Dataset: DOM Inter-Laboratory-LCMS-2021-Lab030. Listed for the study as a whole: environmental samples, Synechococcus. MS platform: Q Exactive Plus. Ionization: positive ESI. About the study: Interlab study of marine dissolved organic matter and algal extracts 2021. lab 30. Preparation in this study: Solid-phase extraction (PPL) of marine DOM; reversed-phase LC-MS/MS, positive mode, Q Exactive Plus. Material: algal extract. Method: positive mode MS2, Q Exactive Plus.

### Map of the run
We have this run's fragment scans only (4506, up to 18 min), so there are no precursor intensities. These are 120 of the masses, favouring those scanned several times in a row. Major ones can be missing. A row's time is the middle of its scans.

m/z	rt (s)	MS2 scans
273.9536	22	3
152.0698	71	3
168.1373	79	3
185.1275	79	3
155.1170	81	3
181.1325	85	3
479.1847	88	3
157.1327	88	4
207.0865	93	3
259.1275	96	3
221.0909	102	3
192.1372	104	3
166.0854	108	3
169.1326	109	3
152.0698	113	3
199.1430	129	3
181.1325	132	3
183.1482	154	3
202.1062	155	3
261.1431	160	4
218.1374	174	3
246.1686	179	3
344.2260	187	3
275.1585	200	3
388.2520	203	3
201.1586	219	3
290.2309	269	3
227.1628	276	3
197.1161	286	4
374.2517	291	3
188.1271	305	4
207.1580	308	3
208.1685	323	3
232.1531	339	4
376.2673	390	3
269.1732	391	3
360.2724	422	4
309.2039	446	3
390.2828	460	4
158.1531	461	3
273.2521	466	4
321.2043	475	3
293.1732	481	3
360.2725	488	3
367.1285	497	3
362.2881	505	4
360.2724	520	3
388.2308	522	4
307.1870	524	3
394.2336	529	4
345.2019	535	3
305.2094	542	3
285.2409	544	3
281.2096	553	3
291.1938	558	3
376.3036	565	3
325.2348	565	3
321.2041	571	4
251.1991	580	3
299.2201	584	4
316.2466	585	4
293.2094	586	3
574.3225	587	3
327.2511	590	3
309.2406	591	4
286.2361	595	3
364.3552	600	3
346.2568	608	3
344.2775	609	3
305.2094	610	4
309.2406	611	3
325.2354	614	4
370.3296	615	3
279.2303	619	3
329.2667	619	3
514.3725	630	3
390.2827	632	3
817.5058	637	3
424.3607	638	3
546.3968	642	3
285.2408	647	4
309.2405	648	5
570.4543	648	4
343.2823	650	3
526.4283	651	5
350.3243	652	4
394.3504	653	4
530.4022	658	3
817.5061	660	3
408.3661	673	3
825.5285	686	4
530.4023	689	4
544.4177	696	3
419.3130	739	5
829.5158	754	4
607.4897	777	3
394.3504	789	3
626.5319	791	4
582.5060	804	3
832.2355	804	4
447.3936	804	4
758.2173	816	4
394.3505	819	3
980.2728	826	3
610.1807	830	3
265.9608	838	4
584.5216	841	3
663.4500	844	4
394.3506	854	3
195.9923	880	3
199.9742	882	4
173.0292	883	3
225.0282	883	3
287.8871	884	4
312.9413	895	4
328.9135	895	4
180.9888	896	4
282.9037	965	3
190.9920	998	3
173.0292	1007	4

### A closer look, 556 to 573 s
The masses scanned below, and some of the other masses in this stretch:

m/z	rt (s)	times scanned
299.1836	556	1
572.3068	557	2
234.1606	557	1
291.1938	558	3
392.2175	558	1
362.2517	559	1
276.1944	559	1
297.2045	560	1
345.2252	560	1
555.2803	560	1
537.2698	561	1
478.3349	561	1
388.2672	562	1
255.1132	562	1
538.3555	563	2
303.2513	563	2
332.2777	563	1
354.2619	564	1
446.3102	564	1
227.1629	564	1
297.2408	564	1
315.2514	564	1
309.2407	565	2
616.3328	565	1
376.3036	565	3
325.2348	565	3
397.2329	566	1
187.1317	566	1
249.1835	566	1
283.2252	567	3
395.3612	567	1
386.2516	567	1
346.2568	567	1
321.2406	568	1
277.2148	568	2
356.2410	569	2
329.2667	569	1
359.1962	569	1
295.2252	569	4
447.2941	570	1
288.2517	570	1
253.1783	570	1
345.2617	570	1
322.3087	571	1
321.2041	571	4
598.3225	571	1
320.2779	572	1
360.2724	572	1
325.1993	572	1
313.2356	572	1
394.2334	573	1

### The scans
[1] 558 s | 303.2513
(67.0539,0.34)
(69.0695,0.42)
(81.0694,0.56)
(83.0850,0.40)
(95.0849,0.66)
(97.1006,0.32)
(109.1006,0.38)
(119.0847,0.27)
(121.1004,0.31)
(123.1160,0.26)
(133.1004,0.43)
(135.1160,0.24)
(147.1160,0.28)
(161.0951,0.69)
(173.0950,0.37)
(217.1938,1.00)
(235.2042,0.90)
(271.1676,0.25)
C17H35O4+; most likely C17H34O4 as [M+H]+. No structure assigned. Class: Fatty Acyls.
Chance of each structure for C17H34O4 [M+H]+: methyl 10,16-dihydroxyhexadecanoate, COC(=O)CCCCCCCCC(O)CCCCCCO: 0.28 | methyl 9,16-dihydroxyhexadecanoate, COC(=O)CCCCCCCC(O)CCCCCCCO: 0.14 | methyl 7,16-dihydroxyhexadecanoate, COC(=O)CCCCCC(O)CCCCCCCCCO: 0.04 | methyl 8,16-dihydroxyhexadecanoate, COC(=O)CCCCCCC(O)CCCCCCCCO: 0.03 | not listed: 0.51
Peak assignments: 67.0539: C5H7+ | 69.0695: C5H9+ | 81.0694: C6H9+ | 83.0850: C6H11+ | 95.0849: C7H11+ | 97.1006: C7H13+ | 109.1006: C8H13+ | 119.0847: C9H11+ | 121.1004: C9H13+ | 123.1160: C9H15+ | 133.1004: C10H13+ | 135.1160: C10H15+ | 147.1160: C11H15+ | 217.1938: C16H25+ | 235.2042: C16H27O+

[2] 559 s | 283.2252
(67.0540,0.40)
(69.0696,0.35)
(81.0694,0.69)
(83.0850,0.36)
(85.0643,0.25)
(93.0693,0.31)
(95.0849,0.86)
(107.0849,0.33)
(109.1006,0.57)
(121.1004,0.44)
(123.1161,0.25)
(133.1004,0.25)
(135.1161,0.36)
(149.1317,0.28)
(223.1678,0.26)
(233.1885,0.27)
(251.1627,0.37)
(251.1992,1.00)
Composition C17H31O3+; not identified further.
Peak assignments: 67.0540: C5H7+ | 69.0696: C5H9+ | 81.0694: C6H9+ | 83.0850: C6H11+ | 85.0643: C5H9O+ | 93.0693: C7H9+ | 95.0849: C7H11+ | 107.0849: C8H11+ | 109.1006: C8H13+ | 121.1004: C9H13+ | 123.1161: C9H15+ | 133.1004: C10H13+ | 135.1161: C10H15+ | 149.1317: C11H17+ | 223.1678: C14H23O2+ (C3H8O lost) | 233.1885: C16H25O+ | 251.1992: C16H27O2+ (CH4O lost)

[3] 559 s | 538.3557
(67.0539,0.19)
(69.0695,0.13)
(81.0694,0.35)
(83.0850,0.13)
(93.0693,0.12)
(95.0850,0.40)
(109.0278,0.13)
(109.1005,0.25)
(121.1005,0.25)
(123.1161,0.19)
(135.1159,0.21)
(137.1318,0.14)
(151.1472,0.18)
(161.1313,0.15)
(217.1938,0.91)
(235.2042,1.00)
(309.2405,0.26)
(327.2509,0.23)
C26H52NO10+; most likely C26H48O10 as [M+NH4]+. No structure assigned.
Peak assignments: 67.0539: C5H7+ | 69.0695: C5H9+ | 81.0694: C6H9+ | 83.0850: C6H11+ | 93.0693: C7H9+ | 95.0850: C7H11+ | 109.0278: C6H5O2+ | 109.1005: C8H13+ | 121.1005: C9H13+ | 123.1161: C9H15+ | 135.1159: C10H15+ | 137.1318: C10H17+ | 151.1472: C11H19+ | 161.1313: C12H17+ | 217.1938: C16H25+ | 235.2042: C16H27O+ | 327.2509: C19H35O4+

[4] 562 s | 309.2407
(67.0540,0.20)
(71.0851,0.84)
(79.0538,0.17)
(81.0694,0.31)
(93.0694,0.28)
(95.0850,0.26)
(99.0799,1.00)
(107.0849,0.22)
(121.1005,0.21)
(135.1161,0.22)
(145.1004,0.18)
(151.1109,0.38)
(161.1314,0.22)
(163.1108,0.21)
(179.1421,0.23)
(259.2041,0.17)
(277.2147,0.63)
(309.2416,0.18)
Composition C19H33O3+; not identified further. Class: Fatty Acyls.
Peak assignments: 67.0540: C5H7+ | 71.0851: C5H11+ | 79.0538: C6H7+ | 81.0694: C6H9+ | 93.0694: C7H9+ | 95.0850: C7H11+ | 99.0799: C6H11O+ | 107.0849: C8H11+ | 121.1005: C9H13+ | 135.1161: C10H15+ | 145.1004: C11H13+ | 151.1109: C10H15O+ | 161.1314: C12H17+ | 163.1108: C11H15O+ | 179.1421: C12H19O+ | 259.2041: C18H27O+ | 277.2147: C18H29O2+ (CH4O lost) | 309.2416: C19H33O3+ precursor

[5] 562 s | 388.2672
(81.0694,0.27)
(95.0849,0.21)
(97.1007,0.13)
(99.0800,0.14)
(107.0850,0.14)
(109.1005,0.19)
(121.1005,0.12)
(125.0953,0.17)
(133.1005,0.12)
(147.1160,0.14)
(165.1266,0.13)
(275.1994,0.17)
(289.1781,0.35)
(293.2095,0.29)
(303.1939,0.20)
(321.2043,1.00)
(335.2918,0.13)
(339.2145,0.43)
C20H38NO6+; most likely C20H34O6 as [M+NH4]+. No structure assigned.
Peak assignments: 81.0694: C6H9+ | 95.0849: C7H11+ | 97.1007: C7H13+ | 99.0800: C6H11O+ | 107.0850: C8H11+ | 109.1005: C8H13+ | 121.1005: C9H13+ | 125.0953: C8H13O+ | 133.1005: C10H13+ | 147.1160: C11H15+ | 165.1266: C11H17O+ | 275.1994: C18H27O2+ | 289.1781: C18H25O3+ | 293.2095: C18H29O3+ | 303.1939: C19H27O3+ | 321.2043: C19H29O4+ | 339.2145: C19H31O5+

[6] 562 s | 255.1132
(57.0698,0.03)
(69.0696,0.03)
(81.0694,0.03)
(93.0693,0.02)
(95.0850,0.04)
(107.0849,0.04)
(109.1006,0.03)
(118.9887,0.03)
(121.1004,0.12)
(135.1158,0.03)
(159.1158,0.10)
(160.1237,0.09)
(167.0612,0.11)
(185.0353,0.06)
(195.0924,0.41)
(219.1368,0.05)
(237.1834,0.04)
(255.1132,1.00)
Best ion formula, uncertain: C14H20ClO2+.
Peak assignments: 57.0698: C4H9+ | 69.0696: C5H9+ | 81.0694: C6H9+ | 93.0693: C7H9+ | 95.0850: C7H11+ | 107.0849: C8H11+ | 109.1006: C8H13+ | 118.9887: C4H4ClO2+ | 121.1004: C9H13+ | 135.1158: C10H15+ | 159.1158: C12H15+ (C2H5ClO2 lost) | 160.1237: C12H16+• | 167.0612: C10H12Cl+ (C4H8O2 lost) | 185.0353: C9H10ClO2+ (C5H10 lost) | 195.0924: C12H16Cl+ (C2H4O2 lost) | 219.1368: C14H19O2+ (HCl lost) | 255.1132: C14H20ClO2+ precursor

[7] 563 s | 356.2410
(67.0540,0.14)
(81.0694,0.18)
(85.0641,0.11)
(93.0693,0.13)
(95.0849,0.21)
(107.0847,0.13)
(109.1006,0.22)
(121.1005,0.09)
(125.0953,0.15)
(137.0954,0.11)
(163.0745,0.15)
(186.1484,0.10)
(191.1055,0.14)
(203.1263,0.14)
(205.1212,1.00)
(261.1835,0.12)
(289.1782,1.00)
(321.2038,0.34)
C19H34NO5+; most likely C19H30O5 as [M+NH4]+. No structure assigned.
Peak assignments: 67.0540: C5H7+ | 81.0694: C6H9+ | 85.0641: C5H9O+ | 93.0693: C7H9+ | 95.0849: C7H11+ | 107.0847: C8H11+ | 109.1006: C8H13+ | 121.1005: C9H13+ | 125.0953: C8H13O+ | 137.0954: C9H13O+ | 163.0745: C10H11O2+ | 186.1484: C10H20NO2+ | 191.1055: C12H15O2+ | 203.1263: C10H19O4+ | 261.1835: C17H25O2+ | 289.1782: C18H25O3+ | 321.2038: C19H29O4+ (H2O + NH3 lost)

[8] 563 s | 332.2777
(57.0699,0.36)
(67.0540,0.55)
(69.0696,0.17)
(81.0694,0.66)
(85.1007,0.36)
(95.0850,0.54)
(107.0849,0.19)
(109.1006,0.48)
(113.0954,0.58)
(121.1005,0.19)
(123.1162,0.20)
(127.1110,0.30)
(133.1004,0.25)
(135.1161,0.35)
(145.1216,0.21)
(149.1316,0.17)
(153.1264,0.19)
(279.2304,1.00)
C18H38NO4+; most likely C18H34O4 as [M+NH4]+. No structure assigned.
Peak assignments: 57.0699: C4H9+ | 67.0540: C5H7+ | 69.0696: C5H9+ | 81.0694: C6H9+ | 85.1007: C6H13+ | 95.0850: C7H11+ | 107.0849: C8H11+ | 109.1006: C8H13+ | 113.0954: C7H13O+ | 121.1005: C9H13+ | 123.1162: C9H15+ | 127.1110: C8H15O+ | 133.1004: C10H13+ | 135.1161: C10H15+ | 145.1216: C8H17O2+ | 149.1316: C11H17+ | 153.1264: C10H17O+ | 279.2304: C18H31O2+ (2 H2O + NH3 lost)

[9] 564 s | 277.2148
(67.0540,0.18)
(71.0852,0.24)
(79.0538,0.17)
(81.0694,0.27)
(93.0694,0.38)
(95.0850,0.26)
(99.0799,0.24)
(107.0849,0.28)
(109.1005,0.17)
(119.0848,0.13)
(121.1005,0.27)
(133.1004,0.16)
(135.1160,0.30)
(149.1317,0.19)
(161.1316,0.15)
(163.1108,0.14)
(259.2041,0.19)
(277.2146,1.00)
Composition C18H29O2+; not identified further. May be an in-source fragment.
Peak assignments: 67.0540: C5H7+ | 71.0852: C5H11+ | 79.0538: C6H7+ | 81.0694: C6H9+ | 93.0694: C7H9+ | 95.0850: C7H11+ | 99.0799: C6H11O+ | 107.0849: C8H11+ | 109.1005: C8H13+ | 119.0848: C9H11+ | 121.1005: C9H13+ | 133.1004: C10H13+ | 135.1160: C10H15+ | 149.1317: C11H17+ | 161.1316: C12H17+ | 163.1108: C11H15O+ | 259.2041: C18H27O+ (H2O lost) | 277.2146: C18H29O2+ precursor

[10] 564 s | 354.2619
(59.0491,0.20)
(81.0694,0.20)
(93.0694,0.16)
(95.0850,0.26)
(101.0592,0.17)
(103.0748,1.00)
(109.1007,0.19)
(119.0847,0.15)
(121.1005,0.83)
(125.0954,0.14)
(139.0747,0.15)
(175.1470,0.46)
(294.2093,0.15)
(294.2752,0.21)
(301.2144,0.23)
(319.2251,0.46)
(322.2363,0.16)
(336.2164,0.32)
C20H36NO4+; most likely C20H32O4 as [M+NH4]+. No structure assigned.
Chance of each structure for C20H32O4 [M+NH4]+: Prostaglandin A1, CCCCCC(O)C=CC1C=CC(=O)C1CCCCCCC(=O)O: 0.16 | Dihydroagathic acid, C=C1CCC2C(C)(C(=O)O)CCCC2(C)C1CCC(C)CC(=O)O: 0.06 | CC1(C(=O)O)CCCC2(C)C3CCC4CC3(CCC12)CC4(O)CO: 0.05 | C=C1CCC2C(C)(C(=O)O)CCCC2(C)C1CCC(=CCO)CO: 0.03 | not listed: 0.70
Peak assignments: 59.0491: C3H7O+ | 81.0694: C6H9+ | 93.0694: C7H9+ | 95.0850: C7H11+ | 101.0592: C5H9O2+ | 103.0748: C5H11O2+ | 109.1007: C8H13+ | 119.0847: C9H11+ | 121.1005: C9H13+ | 125.0954: C8H13O+ | 139.0747: C8H11O2+ | 175.1470: C13H19+ | 301.2144: C20H29O2+ (2 H2O + NH3 lost) | 319.2251: C20H31O3+ (H2O + NH3 lost) | 322.2363: C19H32NO3+ (CH4O lost)

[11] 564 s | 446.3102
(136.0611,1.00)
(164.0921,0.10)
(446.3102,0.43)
Best ion formula, uncertain: C24H40N5O3+.
Chance of each structure for C24H39N5O3 [M+H]+: COC(=O)CCCCCCCCCCCCCCCCC(=O)Nc1ncnc2nc[nH]c12 (in silico): 0.11 | not listed: 0.89
Peak assignments: 136.0611: C5H6N5+ | 164.0921: C7H10N5+ | 446.3102: C24H40N5O3+ precursor

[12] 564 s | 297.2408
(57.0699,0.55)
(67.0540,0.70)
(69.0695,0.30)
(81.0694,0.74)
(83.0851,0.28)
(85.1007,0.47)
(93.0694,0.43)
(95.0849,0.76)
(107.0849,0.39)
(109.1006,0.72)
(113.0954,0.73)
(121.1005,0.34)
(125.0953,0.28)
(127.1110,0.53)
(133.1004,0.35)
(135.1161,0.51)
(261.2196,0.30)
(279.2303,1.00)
Composition C18H33O3+; not identified further.
Peak assignments: 57.0699: C4H9+ | 67.0540: C5H7+ | 69.0695: C5H9+ | 81.0694: C6H9+ | 83.0851: C6H11+ | 85.1007: C6H13+ | 93.0694: C7H9+ | 95.0849: C7H11+ | 107.0849: C8H11+ | 109.1006: C8H13+ | 113.0954: C7H13O+ | 121.1005: C9H13+ | 125.0953: C8H13O+ | 127.1110: C8H15O+ | 133.1004: C10H13+ | 135.1161: C10H15+ | 261.2196: C18H29O+ (2 H2O lost) | 279.2303: C18H31O2+ (H2O lost)

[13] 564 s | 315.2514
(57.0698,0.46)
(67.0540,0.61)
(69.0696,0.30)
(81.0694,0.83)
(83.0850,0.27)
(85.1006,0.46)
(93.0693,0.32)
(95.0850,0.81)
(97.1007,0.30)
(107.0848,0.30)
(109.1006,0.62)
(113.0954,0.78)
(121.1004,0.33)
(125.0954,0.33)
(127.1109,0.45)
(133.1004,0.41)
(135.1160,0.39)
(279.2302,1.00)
Comes out with scan 8, and together they fit one molecule, C18H34O4, as [M+NH4]+ there and [M+H]+ here. That would make the ion C18H35O4+.
Peak assignments: 57.0698: C4H9+ | 67.0540: C5H7+ | 69.0696: C5H9+ | 81.0694: C6H9+ | 83.0850: C6H11+ | 85.1006: C6H13+ | 93.0693: C7H9+ | 95.0850: C7H11+ | 97.1007: C7H13+ | 107.0848: C8H11+ | 109.1006: C8H13+ | 113.0954: C7H13O+ | 121.1004: C9H13+ | 125.0954: C8H13O+ | 127.1109: C8H15O+ | 133.1004: C10H13+ | 135.1160: C10H15+ | 279.2302: C18H31O2+ (2 H2O lost)

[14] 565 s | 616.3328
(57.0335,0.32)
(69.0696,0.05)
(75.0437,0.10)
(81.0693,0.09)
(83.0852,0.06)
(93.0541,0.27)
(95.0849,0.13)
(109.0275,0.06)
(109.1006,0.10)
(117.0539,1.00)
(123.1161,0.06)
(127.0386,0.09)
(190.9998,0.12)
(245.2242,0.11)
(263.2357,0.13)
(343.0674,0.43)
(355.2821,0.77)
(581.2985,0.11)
Likely the lipid SQDG 18:0 (C27H50O12S, [M+NH4]+).
Peak assignments: 57.0335: C3H5O+ | 69.0696: C5H9+ | 75.0437: C3H7O2+ | 81.0693: C6H9+ | 83.0852: C6H11+ | 93.0541: C3H9O3+ | 95.0849: C7H11+ | 109.0275: C6H5O2+ | 109.1006: C8H13+ | 117.0539: C5H9O3+ | 123.1161: C9H15+ | 127.0386: C6H7O3+ | 190.9998: C6H7O5S+ | 245.2242: C18H29+ | 263.2357: C18H31O+ | 343.0674: C11H19O10S+ | 355.2821: C21H39O4+

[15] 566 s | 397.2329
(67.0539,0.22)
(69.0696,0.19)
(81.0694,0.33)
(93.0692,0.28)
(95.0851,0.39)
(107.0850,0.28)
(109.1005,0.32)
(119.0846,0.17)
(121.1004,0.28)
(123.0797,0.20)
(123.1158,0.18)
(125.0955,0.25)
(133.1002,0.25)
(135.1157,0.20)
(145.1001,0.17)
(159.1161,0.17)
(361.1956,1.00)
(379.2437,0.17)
C20H38KO5+; most likely C20H38O5 as [M+K]+. No structure assigned. Another ion of the same compound would help confirm this.
Peak assignments: 67.0539: C5H7+ | 69.0696: C5H9+ | 81.0694: C6H9+ | 93.0692: C7H9+ | 95.0851: C7H11+ | 107.0850: C8H11+ | 109.1005: C8H13+ | 119.0846: C9H11+ | 121.1004: C9H13+ | 123.0797: C8H11O+ | 123.1158: C9H15+ | 125.0955: C8H13O+ | 133.1002: C10H13+ | 135.1157: C10H15+ | 145.1001: C11H13+ | 159.1161: C12H15+

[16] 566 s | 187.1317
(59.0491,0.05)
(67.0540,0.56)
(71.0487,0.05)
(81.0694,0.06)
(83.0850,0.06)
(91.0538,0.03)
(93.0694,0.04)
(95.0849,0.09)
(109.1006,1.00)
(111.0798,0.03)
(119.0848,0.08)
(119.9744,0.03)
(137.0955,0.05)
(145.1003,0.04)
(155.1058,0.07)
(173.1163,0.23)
C10H19O3+; most likely C10H18O3 as [M+H]+. No structure assigned.
Chance of each structure for C10H18O3 [M+H]+: Methyl 9-oxononanoate, COC(=O)CCCCCCCC=O: 0.33 | not listed: 0.67
Peak assignments: 59.0491: C3H7O+ | 67.0540: C5H7+ | 71.0487: C4H7O+ | 81.0694: C6H9+ | 83.0850: C6H11+ | 95.0849: C7H11+ (C3H8O3 lost) | 109.1006: C8H13+ (C2H6O3 lost) | 119.0848: C9H11+ | 137.0955: C9H13O+ | 155.1058: C9H15O2+ (CH4O lost) | 173.1163: C9H17O3+ (CH2 lost)

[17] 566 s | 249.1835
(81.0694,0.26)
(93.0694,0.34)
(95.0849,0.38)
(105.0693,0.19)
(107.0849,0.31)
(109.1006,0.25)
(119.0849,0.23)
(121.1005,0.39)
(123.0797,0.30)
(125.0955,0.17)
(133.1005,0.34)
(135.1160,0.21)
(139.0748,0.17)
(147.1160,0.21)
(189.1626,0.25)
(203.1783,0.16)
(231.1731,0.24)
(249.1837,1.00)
Composition C16H25O2+; not identified further.
Peak assignments: 81.0694: C6H9+ | 93.0694: C7H9+ | 95.0849: C7H11+ | 105.0693: C8H9+ | 107.0849: C8H11+ | 109.1006: C8H13+ | 119.0849: C9H11+ | 121.1005: C9H13+ | 123.0797: C8H11O+ | 125.0955: C8H13O+ | 133.1005: C10H13+ | 135.1160: C10H15+ | 139.0748: C8H11O2+ | 147.1160: C11H15+ | 189.1626: C14H21+ (C2H4O2 lost) | 203.1783: C15H23+ (CH2O2 lost) | 231.1731: C16H23O+ (H2O lost) | 249.1837: C16H25O2+ precursor

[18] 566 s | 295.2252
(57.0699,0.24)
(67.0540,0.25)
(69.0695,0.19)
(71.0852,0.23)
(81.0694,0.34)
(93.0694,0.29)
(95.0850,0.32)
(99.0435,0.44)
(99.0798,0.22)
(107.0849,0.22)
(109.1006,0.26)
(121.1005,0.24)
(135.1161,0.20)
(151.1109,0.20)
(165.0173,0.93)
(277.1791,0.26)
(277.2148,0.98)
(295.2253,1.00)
Composition C18H31O3+; not identified further.
Peak assignments: 57.0699: C4H9+ | 67.0540: C5H7+ | 69.0695: C5H9+ | 71.0852: C5H11+ | 81.0694: C6H9+ | 93.0694: C7H9+ | 95.0850: C7H11+ | 99.0435: C5H7O2+ | 99.0798: C6H11O+ | 107.0849: C8H11+ | 109.1006: C8H13+ | 121.1005: C9H13+ | 135.1161: C10H15+ | 151.1109: C10H15O+ | 277.2148: C18H29O2+ (H2O lost) | 295.2253: C18H31O3+ precursor

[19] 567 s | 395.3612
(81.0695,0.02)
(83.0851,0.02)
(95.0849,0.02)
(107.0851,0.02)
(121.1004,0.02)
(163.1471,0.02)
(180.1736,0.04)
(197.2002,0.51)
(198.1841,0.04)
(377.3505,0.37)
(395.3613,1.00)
Best ion formula, uncertain: C24H47N2O2+.
Peak assignments: 81.0695: C6H9+ | 180.1736: C12H22N+ | 197.2002: C12H25N2+ | 198.1841: C12H24NO+ | 377.3505: C24H45N2O+ (H2O lost) | 395.3613: C24H47N2O2+ precursor

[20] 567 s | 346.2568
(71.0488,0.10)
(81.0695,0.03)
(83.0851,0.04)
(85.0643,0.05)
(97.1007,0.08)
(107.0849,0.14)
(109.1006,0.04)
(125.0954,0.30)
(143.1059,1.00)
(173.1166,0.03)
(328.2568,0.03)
C18H36NO5+; most likely C18H32O5 as [M+NH4]+. No structure assigned.
Peak assignments: 71.0488: C4H7O+ | 85.0643: C5H9O+ | 97.1007: C7H13+ | 107.0849: C8H11+ | 109.1006: C8H13+ | 125.0954: C8H13O+ | 143.1059: C8H15O2+

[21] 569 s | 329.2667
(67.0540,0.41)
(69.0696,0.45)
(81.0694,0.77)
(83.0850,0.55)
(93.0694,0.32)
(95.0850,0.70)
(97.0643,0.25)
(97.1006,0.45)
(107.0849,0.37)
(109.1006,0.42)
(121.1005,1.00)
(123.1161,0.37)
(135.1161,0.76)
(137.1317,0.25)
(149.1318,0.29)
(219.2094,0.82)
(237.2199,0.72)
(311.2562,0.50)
Composition C19H37O4+; not identified further. Class: Glycerolipids.
Peak assignments: 67.0540: C5H7+ | 69.0696: C5H9+ | 81.0694: C6H9+ | 83.0850: C6H11+ | 93.0694: C7H9+ | 95.0850: C7H11+ | 97.0643: C6H9O+ | 97.1006: C7H13+ | 107.0849: C8H11+ | 109.1006: C8H13+ | 121.1005: C9H13+ | 123.1161: C9H15+ | 135.1161: C10H15+ | 137.1317: C10H17+ | 149.1318: C11H17+ | 219.2094: C16H27+ | 237.2199: C16H29O+ (C3H8O3 lost) | 311.2562: C19H35O3+ (H2O lost)

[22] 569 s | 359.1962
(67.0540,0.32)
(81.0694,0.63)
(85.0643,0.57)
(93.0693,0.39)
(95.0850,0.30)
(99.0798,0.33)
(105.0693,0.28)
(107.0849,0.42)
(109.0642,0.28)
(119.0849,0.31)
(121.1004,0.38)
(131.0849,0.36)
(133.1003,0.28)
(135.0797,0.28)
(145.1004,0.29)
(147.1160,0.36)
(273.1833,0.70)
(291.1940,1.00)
Best ion formula, uncertain: C20H32KO3+.
Peak assignments: 67.0540: C5H7+ | 81.0694: C6H9+ | 85.0643: C5H9O+ | 93.0693: C7H9+ | 95.0850: C7H11+ | 99.0798: C6H11O+ | 105.0693: C8H9+ | 107.0849: C8H11+ | 109.0642: C7H9O+ | 119.0849: C9H11+ | 121.1004: C9H13+ | 131.0849: C10H11+ | 133.1003: C10H13+ | 135.0797: C9H11O+ | 145.1004: C11H13+ | 147.1160: C11H15+ | 273.1833: C18H25O2+ | 291.1940: C18H27O3+ (C2H5K lost)

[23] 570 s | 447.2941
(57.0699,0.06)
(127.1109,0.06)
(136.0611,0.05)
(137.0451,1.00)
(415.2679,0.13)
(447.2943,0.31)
Neutral losses: CH4O to 415.2679. Candidate ion formulas, none certain: C24H39N4O4+, score 0.83. Top candidate: [M+H]+ of C24H38N4O4. If C24H39N4O4+: assigned product ions: 415.2679 C23H35N4O3+, 137.0451 C5H5N4O+, 127.1109 C8H15O+, 57.0699 C4H9+.

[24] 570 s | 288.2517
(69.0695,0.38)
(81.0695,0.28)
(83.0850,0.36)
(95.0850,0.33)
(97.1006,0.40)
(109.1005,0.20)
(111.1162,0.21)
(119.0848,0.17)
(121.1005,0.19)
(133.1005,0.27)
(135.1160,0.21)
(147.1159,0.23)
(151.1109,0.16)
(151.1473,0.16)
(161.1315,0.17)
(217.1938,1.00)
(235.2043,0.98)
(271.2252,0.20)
Composition C16H34NO3+; not identified further.
Peak assignments: 69.0695: C5H9+ | 81.0695: C6H9+ | 83.0850: C6H11+ | 95.0850: C7H11+ | 97.1006: C7H13+ | 109.1005: C8H13+ | 111.1162: C8H15+ | 119.0848: C9H11+ | 121.1005: C9H13+ | 133.1005: C10H13+ | 135.1160: C10H15+ | 147.1159: C11H15+ | 151.1109: C10H15O+ | 151.1473: C11H19+ | 217.1938: C16H25+ | 235.2043: C16H27O+ (2 H2O + NH3 lost) | 271.2252: C16H31O3+ (NH3 lost)

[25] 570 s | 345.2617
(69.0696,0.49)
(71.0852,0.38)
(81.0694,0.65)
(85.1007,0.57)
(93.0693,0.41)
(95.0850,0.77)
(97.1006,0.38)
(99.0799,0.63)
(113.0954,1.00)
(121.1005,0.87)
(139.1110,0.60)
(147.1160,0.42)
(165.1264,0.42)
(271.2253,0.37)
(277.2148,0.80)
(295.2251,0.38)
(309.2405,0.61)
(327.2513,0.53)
A weak lead: FA 18:1;O3 methyl ester, C19H36O5, [M+H]+.
Peak assignments: 69.0696: C5H9+ | 71.0852: C5H11+ | 81.0694: C6H9+ | 85.1007: C6H13+ | 93.0693: C7H9+ | 95.0850: C7H11+ | 97.1006: C7H13+ | 99.0799: C6H11O+ | 113.0954: C7H13O+ | 121.1005: C9H13+ | 139.1110: C9H15O+ | 147.1160: C11H15+ | 165.1264: C11H17O+ | 271.2253: C16H31O3+ (C3H6O2 lost) | 277.2148: C18H29O2+ | 295.2251: C18H31O3+ | 309.2405: C19H33O3+ (2 H2O lost) | 327.2513: C19H35O4+ (H2O lost)

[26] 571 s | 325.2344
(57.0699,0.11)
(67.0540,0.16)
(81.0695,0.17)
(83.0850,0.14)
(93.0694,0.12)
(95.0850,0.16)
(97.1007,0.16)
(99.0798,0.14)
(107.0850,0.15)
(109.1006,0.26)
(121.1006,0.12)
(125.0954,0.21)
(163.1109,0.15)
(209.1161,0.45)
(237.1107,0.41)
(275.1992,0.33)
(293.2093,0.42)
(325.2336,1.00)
C19H33O4+; most likely C19H32O4 as [M+H]+. No structure assigned.
Peak assignments: 57.0699: C4H9+ | 67.0540: C5H7+ | 81.0695: C6H9+ | 83.0850: C6H11+ | 93.0694: C7H9+ | 95.0850: C7H11+ | 97.1007: C7H13+ | 99.0798: C6H11O+ | 107.0850: C8H11+ | 109.1006: C8H13+ | 121.1006: C9H13+ | 125.0954: C8H13O+ | 163.1109: C11H15O+ | 209.1161: C12H17O3+ | 275.1992: C18H27O2+ | 293.2093: C18H29O3+ (CH4O lost) | 325.2336: C19H33O4+ precursor

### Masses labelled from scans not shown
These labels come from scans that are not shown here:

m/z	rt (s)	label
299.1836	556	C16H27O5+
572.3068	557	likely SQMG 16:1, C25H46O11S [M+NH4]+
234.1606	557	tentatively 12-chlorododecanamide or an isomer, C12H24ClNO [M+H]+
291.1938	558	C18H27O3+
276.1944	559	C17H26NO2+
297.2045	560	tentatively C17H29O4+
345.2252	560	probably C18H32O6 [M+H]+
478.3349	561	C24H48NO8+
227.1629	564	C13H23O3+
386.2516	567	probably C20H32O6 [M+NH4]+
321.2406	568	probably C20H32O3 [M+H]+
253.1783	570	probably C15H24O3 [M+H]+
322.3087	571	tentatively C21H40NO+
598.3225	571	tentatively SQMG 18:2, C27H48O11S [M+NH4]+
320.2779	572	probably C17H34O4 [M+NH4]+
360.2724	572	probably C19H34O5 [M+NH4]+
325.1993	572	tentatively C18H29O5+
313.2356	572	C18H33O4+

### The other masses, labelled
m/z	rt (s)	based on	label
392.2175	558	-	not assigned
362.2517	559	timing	probably [M+NH4]+ of the molecule that gives 345.2252 (C18H32O6)
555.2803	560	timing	probably [M+H]+ of the molecule that gives 572.3068 (likely SQMG 16:1)
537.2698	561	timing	probably [M+H-H2O]+ of the molecule that gives 572.3068 (likely SQMG 16:1)
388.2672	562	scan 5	probably C20H34O6 [M+NH4]+
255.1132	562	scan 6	tentatively C14H20ClO2+
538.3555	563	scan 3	probably C26H48O10 [M+NH4]+
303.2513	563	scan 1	probably C17H34O4 [M+H]+
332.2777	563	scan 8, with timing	probably [M+NH4]+ of the molecule that gives 315.2514 (C18H34O4)
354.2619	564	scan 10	probably C20H32O4 [M+NH4]+
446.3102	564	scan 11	tentatively C24H40N5O3+
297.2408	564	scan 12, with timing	probably [M+H-H2O]+ of the molecule that gives 315.2514 (C18H34O4)
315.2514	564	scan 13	probably C18H34O4 [M+H]+
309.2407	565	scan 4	C19H33O3+
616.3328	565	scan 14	likely SQDG 18:0, C27H50O12S [M+NH4]+
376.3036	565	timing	probably [M+NH4]+ of the molecule that gives 397.2329 (C20H38O5)
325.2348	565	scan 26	probably C19H32O4 [M+H]+
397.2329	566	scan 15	probably C20H38O5 [M+K]+
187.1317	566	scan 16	probably C10H18O3 [M+H]+
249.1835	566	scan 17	C16H25O2+
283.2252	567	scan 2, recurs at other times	C17H31O3+ (perhaps background, or a peak's tail)
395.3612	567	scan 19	tentatively C24H47N2O2+
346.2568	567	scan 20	probably C18H32O5 [M+NH4]+
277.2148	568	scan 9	C18H29O2+
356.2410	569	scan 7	probably C19H30O5 [M+NH4]+
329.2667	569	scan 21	C19H37O4+
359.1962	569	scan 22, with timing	probably [M+K]+ of the molecule that gives 321.2406 (C20H32O3)
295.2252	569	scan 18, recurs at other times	C18H31O3+ (perhaps background, or a peak's tail)
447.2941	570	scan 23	not assigned
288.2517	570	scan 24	C16H34NO3+
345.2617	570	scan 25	tentatively FA 18:1;O3 methyl ester, C19H36O5 [M+H]+
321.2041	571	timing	probably [M+H-H2O]+ of the molecule that gives 356.2410 (C19H30O5)
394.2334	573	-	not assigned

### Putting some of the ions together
- At 557 s, 3 masses probably come from one molecule, likely SQMG 16:1 (C25H46O11S): 572.3068 [M+NH4]+, 555.2803 [M+H]+ and 537.2698 [M+H-H2O]+.
- At 560 s, 2 masses probably come from one molecule, C18H32O6: 345.2252 [M+H]+ and 362.2517 [M+NH4]+.
- At 564 s, 3 masses probably come from one molecule, C18H34O4: 315.2514 [M+H]+, 332.2777 [M+NH4]+ and 297.2408 [M+H-H2O]+.
- At 566 s, 2 masses probably come from one molecule, C20H38O5: 397.2329 [M+K]+ and 376.3036 [M+NH4]+.
- At 568 s, 2 masses probably come from one molecule, C20H32O3: 321.2406 [M+H]+ and 359.1962 [M+K]+.
- At 569 s, 2 masses probably come from one molecule, C19H30O5: 356.2410 [M+NH4]+ and 321.2041 [M+H-H2O]+.